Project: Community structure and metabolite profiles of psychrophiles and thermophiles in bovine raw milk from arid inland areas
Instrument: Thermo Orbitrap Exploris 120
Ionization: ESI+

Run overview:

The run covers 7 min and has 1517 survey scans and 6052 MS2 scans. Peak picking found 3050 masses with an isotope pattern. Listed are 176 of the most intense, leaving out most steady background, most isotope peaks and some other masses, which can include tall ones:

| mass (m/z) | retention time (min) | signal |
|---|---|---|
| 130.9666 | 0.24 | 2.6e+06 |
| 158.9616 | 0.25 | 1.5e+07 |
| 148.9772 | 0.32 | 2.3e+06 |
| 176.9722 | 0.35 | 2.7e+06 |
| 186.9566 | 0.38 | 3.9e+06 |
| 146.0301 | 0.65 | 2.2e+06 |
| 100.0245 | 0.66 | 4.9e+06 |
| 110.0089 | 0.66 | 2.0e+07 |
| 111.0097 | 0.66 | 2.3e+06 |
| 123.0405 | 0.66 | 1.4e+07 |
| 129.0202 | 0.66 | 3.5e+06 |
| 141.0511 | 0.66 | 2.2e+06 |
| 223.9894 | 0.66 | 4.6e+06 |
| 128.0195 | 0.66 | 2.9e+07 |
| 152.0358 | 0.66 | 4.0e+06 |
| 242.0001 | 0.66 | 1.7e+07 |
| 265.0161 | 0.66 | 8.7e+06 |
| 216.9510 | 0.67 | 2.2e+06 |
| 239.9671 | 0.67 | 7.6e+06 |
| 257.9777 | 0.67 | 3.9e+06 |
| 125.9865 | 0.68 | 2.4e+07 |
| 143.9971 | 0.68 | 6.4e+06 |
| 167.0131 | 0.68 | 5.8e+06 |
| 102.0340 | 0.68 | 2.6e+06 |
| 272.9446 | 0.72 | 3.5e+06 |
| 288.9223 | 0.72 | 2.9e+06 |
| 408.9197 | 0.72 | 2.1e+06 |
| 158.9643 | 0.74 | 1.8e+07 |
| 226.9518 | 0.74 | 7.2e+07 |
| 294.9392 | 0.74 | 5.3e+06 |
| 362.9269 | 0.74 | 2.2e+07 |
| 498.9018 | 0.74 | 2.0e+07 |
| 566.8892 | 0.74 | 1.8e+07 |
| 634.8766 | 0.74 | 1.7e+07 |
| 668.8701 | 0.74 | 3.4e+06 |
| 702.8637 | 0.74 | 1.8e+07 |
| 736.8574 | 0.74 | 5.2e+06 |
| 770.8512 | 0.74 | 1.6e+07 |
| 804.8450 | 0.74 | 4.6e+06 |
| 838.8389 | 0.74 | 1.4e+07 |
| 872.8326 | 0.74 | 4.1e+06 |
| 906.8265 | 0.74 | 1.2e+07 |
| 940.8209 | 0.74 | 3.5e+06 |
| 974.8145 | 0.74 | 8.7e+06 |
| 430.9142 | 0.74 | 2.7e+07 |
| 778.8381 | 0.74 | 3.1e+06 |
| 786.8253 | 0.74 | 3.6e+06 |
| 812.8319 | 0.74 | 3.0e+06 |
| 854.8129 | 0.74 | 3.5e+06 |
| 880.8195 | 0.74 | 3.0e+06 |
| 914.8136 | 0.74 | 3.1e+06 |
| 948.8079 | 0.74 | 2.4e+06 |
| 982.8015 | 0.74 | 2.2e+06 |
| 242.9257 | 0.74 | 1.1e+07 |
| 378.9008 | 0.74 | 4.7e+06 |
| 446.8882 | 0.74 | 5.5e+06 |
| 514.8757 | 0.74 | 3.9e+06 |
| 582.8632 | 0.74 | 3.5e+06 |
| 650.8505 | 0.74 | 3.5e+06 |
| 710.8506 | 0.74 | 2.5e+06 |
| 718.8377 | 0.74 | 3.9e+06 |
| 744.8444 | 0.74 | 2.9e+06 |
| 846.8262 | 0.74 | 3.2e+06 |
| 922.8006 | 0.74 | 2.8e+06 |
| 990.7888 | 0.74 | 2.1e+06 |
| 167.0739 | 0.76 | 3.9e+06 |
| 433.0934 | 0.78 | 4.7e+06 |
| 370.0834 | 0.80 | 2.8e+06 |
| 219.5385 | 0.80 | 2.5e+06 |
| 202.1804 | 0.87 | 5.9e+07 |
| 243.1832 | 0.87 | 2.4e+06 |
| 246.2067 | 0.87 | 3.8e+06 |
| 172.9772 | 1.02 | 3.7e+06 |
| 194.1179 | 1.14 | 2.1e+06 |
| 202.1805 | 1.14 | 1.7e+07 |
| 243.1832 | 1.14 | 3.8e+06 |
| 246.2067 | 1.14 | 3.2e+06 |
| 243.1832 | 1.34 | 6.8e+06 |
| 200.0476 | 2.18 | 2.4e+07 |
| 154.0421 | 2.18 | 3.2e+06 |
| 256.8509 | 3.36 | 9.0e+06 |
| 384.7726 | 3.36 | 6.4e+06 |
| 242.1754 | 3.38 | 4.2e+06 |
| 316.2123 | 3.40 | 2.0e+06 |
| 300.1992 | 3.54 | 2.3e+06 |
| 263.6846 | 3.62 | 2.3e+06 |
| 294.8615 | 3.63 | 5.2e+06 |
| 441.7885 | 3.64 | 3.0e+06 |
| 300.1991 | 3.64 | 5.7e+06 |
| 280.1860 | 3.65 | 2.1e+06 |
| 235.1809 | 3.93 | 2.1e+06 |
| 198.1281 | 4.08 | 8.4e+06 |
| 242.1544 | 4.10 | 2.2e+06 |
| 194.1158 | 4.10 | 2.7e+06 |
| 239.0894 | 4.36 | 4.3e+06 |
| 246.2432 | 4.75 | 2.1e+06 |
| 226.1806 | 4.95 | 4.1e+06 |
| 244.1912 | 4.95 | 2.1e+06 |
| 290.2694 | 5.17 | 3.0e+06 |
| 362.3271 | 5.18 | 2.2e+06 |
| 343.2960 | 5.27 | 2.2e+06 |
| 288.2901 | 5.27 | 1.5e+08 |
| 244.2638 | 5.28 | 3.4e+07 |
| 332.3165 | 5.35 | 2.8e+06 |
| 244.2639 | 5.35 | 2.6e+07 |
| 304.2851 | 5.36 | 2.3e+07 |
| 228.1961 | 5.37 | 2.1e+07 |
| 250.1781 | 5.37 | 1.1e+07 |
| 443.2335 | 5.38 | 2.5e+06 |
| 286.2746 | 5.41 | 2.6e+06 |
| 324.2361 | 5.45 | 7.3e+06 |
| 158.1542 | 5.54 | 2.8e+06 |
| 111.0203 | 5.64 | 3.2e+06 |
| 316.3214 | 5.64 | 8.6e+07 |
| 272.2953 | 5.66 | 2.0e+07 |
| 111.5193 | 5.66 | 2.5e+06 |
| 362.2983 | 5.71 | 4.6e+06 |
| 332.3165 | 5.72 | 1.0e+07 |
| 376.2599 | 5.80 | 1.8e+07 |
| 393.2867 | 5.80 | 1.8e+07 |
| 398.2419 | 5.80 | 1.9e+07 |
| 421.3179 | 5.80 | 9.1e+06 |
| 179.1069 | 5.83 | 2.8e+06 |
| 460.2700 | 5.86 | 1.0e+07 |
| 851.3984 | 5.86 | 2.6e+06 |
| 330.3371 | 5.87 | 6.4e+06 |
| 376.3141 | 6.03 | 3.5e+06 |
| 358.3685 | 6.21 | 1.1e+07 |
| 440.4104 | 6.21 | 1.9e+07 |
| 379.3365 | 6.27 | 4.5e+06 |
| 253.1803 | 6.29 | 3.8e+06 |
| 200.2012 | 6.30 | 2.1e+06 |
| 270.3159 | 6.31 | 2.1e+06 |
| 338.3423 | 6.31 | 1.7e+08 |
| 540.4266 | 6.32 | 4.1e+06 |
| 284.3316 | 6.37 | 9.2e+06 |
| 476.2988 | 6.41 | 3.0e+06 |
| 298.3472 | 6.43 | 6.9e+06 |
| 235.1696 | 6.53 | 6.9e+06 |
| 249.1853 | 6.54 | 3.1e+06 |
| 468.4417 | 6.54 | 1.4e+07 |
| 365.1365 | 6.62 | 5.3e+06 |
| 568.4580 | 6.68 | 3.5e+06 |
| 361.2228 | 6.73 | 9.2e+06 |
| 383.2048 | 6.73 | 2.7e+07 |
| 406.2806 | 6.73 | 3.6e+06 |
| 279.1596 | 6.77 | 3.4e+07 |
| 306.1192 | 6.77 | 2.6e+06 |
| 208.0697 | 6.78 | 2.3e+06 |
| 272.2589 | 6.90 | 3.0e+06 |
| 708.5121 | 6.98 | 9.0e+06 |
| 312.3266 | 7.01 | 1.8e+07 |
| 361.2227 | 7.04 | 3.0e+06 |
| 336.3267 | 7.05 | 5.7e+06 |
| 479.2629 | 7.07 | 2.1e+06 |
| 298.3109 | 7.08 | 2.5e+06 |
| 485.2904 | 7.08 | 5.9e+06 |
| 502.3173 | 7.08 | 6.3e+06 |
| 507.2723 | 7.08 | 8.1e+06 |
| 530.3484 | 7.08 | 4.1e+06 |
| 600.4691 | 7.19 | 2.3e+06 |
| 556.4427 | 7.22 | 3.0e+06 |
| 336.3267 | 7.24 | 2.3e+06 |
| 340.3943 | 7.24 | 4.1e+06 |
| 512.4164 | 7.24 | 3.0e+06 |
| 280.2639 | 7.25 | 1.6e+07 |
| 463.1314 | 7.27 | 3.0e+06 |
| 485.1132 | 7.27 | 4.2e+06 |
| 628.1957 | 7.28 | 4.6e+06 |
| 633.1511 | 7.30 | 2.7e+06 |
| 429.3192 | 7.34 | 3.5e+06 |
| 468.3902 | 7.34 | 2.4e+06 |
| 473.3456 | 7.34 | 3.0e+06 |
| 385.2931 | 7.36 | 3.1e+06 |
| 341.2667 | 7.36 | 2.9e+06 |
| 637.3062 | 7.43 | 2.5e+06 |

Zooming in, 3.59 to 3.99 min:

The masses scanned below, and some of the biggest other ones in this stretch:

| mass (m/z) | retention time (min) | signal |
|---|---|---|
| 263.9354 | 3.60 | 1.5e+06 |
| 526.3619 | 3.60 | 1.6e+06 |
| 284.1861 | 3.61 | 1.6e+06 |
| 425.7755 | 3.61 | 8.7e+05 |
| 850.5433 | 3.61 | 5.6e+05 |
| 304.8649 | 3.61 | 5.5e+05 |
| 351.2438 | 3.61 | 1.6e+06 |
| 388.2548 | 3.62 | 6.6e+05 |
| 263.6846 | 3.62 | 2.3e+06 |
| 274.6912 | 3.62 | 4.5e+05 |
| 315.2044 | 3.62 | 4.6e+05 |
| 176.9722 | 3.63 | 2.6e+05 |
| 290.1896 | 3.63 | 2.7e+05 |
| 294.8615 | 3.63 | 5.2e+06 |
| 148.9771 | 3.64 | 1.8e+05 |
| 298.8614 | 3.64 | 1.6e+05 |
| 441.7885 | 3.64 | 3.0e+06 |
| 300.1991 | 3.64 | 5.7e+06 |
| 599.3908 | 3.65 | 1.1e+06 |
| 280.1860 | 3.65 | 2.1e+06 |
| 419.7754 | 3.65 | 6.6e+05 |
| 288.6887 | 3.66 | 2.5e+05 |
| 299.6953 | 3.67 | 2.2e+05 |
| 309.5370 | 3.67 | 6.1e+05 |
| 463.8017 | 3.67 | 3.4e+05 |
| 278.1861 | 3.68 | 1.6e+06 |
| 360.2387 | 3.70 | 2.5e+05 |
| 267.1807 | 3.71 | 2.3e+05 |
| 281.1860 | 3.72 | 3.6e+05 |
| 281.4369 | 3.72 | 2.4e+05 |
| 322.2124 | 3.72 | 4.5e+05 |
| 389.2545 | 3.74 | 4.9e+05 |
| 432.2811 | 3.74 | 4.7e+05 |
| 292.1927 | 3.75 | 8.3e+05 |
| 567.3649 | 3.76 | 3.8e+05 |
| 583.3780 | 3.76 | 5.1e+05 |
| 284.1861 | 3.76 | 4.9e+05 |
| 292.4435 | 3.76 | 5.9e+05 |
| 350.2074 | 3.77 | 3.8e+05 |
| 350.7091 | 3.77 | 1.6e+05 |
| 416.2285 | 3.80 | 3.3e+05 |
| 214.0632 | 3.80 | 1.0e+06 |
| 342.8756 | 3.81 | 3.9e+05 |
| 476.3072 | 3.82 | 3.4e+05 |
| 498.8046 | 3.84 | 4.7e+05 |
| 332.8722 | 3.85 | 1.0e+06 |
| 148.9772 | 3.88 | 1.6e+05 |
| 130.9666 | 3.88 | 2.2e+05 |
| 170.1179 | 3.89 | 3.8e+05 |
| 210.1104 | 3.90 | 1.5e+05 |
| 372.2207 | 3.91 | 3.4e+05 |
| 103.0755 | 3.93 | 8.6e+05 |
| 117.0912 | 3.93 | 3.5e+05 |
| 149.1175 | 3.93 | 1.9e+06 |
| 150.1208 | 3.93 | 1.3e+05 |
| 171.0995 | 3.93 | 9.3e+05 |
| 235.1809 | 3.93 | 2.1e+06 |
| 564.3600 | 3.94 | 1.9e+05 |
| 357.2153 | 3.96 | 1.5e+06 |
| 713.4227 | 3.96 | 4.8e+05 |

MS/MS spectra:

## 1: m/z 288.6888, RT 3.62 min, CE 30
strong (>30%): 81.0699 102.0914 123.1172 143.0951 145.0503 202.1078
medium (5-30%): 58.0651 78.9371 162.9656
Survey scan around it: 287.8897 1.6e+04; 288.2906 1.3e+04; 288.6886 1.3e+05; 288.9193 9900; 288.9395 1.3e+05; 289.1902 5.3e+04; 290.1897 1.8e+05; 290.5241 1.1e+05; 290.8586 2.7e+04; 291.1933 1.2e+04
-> Low-mass fragments fit 81.0699 C6H9+, 58.0651 C3H8N+. The spectrum may be mixed.

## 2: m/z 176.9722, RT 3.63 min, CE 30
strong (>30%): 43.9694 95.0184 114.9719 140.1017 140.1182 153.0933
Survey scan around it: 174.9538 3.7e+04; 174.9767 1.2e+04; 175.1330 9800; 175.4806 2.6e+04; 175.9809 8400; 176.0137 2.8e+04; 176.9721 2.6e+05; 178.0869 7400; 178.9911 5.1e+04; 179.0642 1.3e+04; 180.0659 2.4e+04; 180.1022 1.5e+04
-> Likely inorganic or metal-containing ion. A better scan would help confirm this. Confidence 0.78.

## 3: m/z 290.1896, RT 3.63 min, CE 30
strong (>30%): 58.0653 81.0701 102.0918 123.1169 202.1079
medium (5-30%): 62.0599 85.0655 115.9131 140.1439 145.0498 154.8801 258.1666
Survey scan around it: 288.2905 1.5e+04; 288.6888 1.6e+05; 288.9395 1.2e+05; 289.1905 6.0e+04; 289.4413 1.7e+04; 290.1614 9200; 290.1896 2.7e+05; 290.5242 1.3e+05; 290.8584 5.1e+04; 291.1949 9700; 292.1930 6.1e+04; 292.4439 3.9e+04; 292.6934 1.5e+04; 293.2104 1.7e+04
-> Low-mass fragments fit 140.1439 C9H18N+, 123.1169 C9H15+, 102.0918 C5H12NO+, 81.0701 C6H9+, 62.0599 C2H8NO+, 58.0653 C3H8N+.

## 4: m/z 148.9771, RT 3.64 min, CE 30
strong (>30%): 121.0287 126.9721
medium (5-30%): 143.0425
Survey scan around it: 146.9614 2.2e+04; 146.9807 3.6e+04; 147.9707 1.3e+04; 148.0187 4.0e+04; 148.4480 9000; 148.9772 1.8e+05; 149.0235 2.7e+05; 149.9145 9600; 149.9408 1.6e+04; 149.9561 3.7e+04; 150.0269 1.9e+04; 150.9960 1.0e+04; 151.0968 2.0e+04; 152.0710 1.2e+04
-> Probably not a sample metabolite as such: iron adduct ion, FeC3H6N2Na+. A better scan would help confirm this. Confidence 0.94. The spectrum may be mixed.

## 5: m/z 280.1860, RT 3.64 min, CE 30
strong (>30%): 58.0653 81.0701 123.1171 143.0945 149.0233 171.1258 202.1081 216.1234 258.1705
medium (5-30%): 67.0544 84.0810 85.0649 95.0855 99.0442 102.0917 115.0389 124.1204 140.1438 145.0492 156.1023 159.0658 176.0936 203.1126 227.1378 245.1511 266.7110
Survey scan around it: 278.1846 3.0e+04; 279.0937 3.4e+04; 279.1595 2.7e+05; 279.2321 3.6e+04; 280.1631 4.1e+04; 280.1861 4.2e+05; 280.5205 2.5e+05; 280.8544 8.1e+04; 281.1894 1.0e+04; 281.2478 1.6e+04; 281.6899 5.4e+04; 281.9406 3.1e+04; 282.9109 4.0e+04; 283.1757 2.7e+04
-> Likely multiply charged ion. Another ion of the same compound would help confirm this. Confidence 0.90.

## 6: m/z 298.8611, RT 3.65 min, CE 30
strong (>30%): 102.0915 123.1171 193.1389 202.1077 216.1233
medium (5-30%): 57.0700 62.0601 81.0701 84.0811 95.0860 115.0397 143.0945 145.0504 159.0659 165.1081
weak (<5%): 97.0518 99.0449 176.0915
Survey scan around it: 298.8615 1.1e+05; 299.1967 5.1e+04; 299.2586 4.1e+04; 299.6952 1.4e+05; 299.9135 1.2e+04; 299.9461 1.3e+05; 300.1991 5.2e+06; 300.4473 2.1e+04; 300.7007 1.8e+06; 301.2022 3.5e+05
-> Low-mass fragments fit 95.0860 C7H11+, 84.0811 C5H10N+, 81.0701 C6H9+, 62.0601 C2H8NO+, 57.0700 C4H9+.

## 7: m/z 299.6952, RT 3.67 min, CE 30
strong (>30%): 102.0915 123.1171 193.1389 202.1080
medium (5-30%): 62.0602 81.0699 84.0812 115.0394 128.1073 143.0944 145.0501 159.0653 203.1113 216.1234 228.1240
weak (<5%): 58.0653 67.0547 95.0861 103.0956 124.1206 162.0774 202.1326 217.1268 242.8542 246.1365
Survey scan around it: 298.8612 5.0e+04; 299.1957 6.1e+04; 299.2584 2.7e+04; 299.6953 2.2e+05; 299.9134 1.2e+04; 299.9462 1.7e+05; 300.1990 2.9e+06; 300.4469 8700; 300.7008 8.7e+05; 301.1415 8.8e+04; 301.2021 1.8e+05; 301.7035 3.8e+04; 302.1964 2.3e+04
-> Low-mass fragments fit 84.0812 C5H10N+, 81.0699 C6H9+, 62.0602 C2H8NO+. The spectrum may be mixed.

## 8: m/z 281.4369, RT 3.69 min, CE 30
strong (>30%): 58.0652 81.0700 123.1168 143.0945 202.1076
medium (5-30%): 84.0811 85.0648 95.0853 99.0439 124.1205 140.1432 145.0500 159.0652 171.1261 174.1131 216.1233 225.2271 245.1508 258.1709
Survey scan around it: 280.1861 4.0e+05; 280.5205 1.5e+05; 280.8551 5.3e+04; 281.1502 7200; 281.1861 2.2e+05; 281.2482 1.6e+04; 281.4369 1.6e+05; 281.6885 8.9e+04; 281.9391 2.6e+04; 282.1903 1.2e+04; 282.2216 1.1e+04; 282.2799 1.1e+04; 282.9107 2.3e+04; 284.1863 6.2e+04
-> Low-mass fragments fit 81.0700 C6H9+, 58.0652 C3H8N+. The spectrum may be mixed.

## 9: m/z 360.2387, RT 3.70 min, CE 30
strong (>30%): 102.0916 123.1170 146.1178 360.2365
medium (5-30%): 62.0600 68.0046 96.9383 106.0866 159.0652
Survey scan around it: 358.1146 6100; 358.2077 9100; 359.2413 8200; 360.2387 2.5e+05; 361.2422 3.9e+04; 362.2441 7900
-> Composition C18H34NO6+; not identified further. Confidence 0.99.
Annotated peaks: 62.0600 C2H8NO+ | 102.0916 C5H12NO+ | 106.0866 C4H12NO2+ | 123.1170 C9H15+ | 146.1178 C7H16NO2+ | 159.0652 C7H11O4+ | 360.2365 C18H34NO6+ (precursor)

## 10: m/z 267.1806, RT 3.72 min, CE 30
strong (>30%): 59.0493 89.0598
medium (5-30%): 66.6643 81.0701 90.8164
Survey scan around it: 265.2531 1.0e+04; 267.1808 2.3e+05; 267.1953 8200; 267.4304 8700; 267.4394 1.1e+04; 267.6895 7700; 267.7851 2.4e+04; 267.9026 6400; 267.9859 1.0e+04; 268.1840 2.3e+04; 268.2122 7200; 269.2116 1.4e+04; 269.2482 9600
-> Likely formula C12H26O6 ([M+H]+, ion C12H27O6+). Confidence 0.97.
Annotated peaks: 59.0493 C3H7O+ | 81.0701 C6H9+ | 89.0598 C4H9O2+

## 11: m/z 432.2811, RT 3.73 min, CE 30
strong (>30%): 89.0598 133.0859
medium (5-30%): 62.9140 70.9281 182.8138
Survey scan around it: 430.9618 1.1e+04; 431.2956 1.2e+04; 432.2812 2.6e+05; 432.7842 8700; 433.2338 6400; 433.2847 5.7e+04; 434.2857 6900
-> Composition C18H42NO10+; not identified further. Confidence 0.94.
Annotated peaks: 89.0598 C4H9O2+ | 133.0859 C6H13O3+

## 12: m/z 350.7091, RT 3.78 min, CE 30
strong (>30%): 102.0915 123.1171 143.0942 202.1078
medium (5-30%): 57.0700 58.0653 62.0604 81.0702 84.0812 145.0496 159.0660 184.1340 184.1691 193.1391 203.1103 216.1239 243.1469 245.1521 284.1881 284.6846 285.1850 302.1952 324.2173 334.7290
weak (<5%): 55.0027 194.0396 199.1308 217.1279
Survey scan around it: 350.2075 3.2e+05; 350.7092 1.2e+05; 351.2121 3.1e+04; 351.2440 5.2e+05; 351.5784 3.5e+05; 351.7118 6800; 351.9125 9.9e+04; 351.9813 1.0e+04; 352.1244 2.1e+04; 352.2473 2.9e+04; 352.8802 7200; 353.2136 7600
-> Low-mass fragments fit 145.0496 C6H9O4+, 123.1171 C9H15+, 102.0915 C5H12NO+, 84.0812 C5H10N+, 81.0702 C6H9+, 62.0604 C2H8NO+, 58.0653 C3H8N+, 57.0700 C4H9+. The spectrum may be mixed.

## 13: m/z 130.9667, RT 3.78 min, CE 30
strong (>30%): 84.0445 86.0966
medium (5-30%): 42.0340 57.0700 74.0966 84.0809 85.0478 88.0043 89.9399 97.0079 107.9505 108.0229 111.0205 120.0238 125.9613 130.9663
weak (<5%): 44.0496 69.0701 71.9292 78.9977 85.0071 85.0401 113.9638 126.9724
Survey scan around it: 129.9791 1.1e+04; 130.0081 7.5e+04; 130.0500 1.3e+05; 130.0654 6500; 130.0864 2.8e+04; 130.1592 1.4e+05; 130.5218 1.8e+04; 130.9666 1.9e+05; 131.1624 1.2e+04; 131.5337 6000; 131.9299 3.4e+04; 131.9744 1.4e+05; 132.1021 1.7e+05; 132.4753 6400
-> No confident match or formula.

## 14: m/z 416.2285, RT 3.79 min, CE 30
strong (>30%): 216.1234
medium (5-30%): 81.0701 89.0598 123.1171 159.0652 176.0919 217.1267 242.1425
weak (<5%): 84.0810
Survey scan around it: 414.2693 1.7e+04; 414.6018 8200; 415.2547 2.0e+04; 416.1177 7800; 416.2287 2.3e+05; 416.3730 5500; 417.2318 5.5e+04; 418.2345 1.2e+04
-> Best ion formula, uncertain: C20H34NO8+. Confidence 0.81.
Annotated peaks: 81.0701 C6H9+ | 84.0810 C5H10N+ | 89.0598 C4H9O2+ | 123.1171 C9H15+ | 159.0652 C7H11O4+ | 176.0919 C7H14NO4+ | 216.1234 C10H18NO4+

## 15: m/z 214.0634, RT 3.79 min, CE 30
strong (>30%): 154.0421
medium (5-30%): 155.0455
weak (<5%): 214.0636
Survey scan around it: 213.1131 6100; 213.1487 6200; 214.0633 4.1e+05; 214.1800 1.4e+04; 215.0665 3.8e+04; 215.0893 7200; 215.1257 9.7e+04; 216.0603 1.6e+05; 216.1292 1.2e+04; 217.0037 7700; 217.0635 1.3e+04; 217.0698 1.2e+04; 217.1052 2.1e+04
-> Likely formula C10H12ClNO2 ([M+H]+, ion C10H13ClNO2+). Confidence 1.00.
Annotated peaks: 154.0421 C8H9ClN+ (C2H4O2 lost) | 214.0636 C10H13ClNO2+ (precursor)

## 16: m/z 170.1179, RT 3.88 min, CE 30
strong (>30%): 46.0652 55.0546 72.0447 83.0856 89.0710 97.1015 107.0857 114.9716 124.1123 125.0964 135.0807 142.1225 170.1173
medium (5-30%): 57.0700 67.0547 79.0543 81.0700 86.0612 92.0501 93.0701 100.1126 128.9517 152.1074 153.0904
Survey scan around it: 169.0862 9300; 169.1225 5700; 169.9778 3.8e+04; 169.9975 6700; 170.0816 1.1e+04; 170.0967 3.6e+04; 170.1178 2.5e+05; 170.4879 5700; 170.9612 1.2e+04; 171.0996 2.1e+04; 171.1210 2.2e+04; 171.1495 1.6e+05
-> Composition C9H16NO2+; not identified further. Confidence 1.00.
Annotated peaks: 46.0652 C2H8N+ | 55.0546 C4H7+ | 57.0700 C4H9+ | 67.0547 C5H7+ | 72.0447 C3H6NO+ (C6H10O lost) | 79.0543 C6H7+ (C3H9NO2 lost) | 81.0700 C6H9+ (C3H7NO2 lost) | 83.0856 C6H11+ (C3H5NO2 lost) | 86.0612 C4H8NO+ (C5H8O lost) | 92.0501 C6H6N+ | 93.0701 C7H9+ (C2H7NO2 lost) | 97.1015 C7H13+ (C2H3NO2 lost) | 100.1126 C6H14N+ (C3H2O2 lost) | 107.0857 C8H11+ (CH5NO2 lost) | 124.1123 C8H14N+ (CH2O2 lost) | 125.0964 C8H13O+ (CH3NO lost) | 135.0807 C9H11O+ (H2O + NH3 lost) | 142.1225 C8H16NO+ (CO lost) | 152.1074 C9H14NO+ (H2O lost) | 153.0904 C9H13O2+ (NH3 lost) | 170.1173 C9H16NO2+ (precursor)

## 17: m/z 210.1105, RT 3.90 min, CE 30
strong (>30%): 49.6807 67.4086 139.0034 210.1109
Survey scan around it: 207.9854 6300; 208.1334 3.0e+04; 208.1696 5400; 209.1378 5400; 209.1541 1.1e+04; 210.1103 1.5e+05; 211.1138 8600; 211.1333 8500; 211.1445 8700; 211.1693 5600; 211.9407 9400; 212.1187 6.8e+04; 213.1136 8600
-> Composition C9H17NNaO3+; not identified further. Another ion of the same compound would help confirm this. Some main peaks are unassigned, so the spectrum may be mixed.

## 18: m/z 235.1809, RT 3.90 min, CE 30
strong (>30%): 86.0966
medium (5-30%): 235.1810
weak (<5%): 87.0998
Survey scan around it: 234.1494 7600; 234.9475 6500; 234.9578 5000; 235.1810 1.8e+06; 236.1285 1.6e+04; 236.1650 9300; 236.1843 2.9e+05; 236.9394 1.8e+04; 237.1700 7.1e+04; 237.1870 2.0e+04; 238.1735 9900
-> Likely formula C14H22N2O ([M+H]+, ion C14H23N2O+). Confidence 0.99.
Annotated peaks: 86.0966 C5H12N+ | 235.1810 C14H23N2O+ (precursor)

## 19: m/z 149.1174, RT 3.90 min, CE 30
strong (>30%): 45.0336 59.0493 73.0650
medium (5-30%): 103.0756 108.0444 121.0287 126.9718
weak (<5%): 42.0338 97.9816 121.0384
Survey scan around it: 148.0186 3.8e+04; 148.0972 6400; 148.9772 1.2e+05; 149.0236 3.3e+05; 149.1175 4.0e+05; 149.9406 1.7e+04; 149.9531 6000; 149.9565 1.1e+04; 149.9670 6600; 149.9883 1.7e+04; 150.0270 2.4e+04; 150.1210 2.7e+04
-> Likely formula C7H16O3 ([M+H]+, ion C7H17O3+). Confidence 0.99.
Annotated peaks: 45.0336 C2H5O+ | 59.0493 C3H7O+ (C4H10O2 lost) | 73.0650 C4H9O+ (C3H8O2 lost) | 103.0756 C5H11O2+ (C2H6O lost)
Chance of each structure for C7H16O3 [M+H]+: 1-ethoxy-2-(2-methoxyethoxy)ethane, CCOCCOCCOC (0.46) | something else (0.54)

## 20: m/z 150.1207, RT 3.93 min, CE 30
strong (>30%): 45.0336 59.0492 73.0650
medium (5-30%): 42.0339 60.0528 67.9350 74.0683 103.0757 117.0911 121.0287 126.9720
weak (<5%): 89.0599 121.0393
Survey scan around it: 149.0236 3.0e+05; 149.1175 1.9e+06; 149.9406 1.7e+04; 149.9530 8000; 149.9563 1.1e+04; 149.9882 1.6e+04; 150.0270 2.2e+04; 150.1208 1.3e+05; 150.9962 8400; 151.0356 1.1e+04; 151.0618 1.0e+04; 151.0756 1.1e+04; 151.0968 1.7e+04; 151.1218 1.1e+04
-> Likely formula C7H16O3 ([M+H]+, ion C7H17O3+). Confidence 0.92. Class: Organooxygen compounds. The selected precursor is its M+1 isotope peak.

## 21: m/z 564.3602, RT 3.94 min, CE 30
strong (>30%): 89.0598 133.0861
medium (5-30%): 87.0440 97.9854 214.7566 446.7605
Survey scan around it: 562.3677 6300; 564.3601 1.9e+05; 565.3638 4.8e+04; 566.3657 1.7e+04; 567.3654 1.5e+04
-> Best structure, with high confidence: dodecaethylene glycol, OCCOCCOCCOCCOCCOCCOCCOCCOCCOCCOCCOCCO (C24H50O13, [M+NH4]+). Confidence 0.94.
Annotated peaks: 87.0440 C4H7O2+ | 89.0598 C4H9O2+ | 133.0861 C6H13O3+
Chance of each structure for C24H50O13 [M+NH4]+: dodecaethylene glycol, OCCOCCOCCOCCOCCOCCOCCOCCOCCOCCOCCOCCO (0.94) | something else (0.06)

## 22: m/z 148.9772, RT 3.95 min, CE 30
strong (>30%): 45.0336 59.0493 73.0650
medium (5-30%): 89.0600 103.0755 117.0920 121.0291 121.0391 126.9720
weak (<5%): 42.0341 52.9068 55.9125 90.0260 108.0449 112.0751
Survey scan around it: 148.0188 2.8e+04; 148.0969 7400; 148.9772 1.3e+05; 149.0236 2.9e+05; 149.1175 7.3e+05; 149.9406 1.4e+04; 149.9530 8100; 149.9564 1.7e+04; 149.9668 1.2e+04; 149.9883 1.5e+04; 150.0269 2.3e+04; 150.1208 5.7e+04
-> Not annotated. The spectrum may be mixed.

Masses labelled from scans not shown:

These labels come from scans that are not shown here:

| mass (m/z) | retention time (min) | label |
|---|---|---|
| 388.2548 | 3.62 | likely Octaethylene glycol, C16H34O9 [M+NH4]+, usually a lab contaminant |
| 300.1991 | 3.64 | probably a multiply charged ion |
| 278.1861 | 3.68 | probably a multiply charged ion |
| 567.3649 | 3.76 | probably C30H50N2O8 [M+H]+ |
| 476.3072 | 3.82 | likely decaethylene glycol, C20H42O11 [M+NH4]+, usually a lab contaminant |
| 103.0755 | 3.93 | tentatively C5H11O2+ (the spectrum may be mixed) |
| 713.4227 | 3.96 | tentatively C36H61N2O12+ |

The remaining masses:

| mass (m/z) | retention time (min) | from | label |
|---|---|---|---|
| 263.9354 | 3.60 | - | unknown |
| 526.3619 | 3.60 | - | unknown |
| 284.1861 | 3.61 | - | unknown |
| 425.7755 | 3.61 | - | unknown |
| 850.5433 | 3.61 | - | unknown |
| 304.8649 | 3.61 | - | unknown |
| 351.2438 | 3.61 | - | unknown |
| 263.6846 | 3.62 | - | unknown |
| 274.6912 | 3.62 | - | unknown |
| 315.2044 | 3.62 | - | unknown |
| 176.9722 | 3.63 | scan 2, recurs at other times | probably an inorganic or metal-containing ion (perhaps background, or a peak's tail) |
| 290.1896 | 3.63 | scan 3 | unknown |
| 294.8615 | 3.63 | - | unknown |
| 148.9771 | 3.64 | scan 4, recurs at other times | probably an iron adduct ion (perhaps background, or a peak's tail) |
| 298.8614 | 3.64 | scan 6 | unknown |
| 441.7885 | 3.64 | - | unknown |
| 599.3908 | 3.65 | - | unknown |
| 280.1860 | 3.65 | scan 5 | probably a multiply charged ion |
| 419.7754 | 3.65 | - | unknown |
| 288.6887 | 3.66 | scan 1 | unknown |
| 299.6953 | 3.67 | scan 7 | unknown |
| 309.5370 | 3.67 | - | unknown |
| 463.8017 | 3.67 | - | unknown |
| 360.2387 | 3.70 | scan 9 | C18H34NO6+ |
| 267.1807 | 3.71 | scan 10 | probably C12H26O6 [M+H]+ |
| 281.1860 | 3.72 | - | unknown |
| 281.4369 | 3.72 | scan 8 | unknown |
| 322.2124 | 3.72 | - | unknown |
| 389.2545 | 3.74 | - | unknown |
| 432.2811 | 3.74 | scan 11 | C18H42NO10+, in a PEG-type series, so probably a contaminant |
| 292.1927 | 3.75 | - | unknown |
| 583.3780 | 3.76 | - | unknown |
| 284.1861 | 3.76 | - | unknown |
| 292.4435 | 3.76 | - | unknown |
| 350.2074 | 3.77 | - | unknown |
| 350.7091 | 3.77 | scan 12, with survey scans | probably an isotope peak of 350.2074 |
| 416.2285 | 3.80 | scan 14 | tentatively C20H34NO8+ |
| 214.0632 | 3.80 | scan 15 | probably C10H12ClNO2 [M+H]+ |
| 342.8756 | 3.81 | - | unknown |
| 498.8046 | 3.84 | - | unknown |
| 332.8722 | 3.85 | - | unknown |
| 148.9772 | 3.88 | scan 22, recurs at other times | unknown (perhaps background, or a peak's tail) |
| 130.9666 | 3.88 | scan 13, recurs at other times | unknown (perhaps background, or a peak's tail) |
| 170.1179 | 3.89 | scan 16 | C9H16NO2+ |
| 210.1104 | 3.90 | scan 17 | probably C9H17NNaO3+ (the spectrum may be mixed) |
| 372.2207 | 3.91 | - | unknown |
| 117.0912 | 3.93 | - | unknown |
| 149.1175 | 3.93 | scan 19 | probably C7H16O3 [M+H]+ |
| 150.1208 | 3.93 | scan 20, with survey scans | probably an isotope peak of 149.1175 |
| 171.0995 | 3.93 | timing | probably [M+Na]+ of the molecule that gives 149.1175 (C7H16O3) |
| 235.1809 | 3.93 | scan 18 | probably C14H22N2O [M+H]+ |
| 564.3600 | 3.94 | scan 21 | dodecaethylene glycol, C24H50O13 [M+NH4]+, usually a lab contaminant |
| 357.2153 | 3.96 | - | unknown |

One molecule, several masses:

- At 3.93 min, 2 masses probably come from one molecule, C7H16O3: 149.1175 [M+H]+ and 171.0995 [M+Na]+.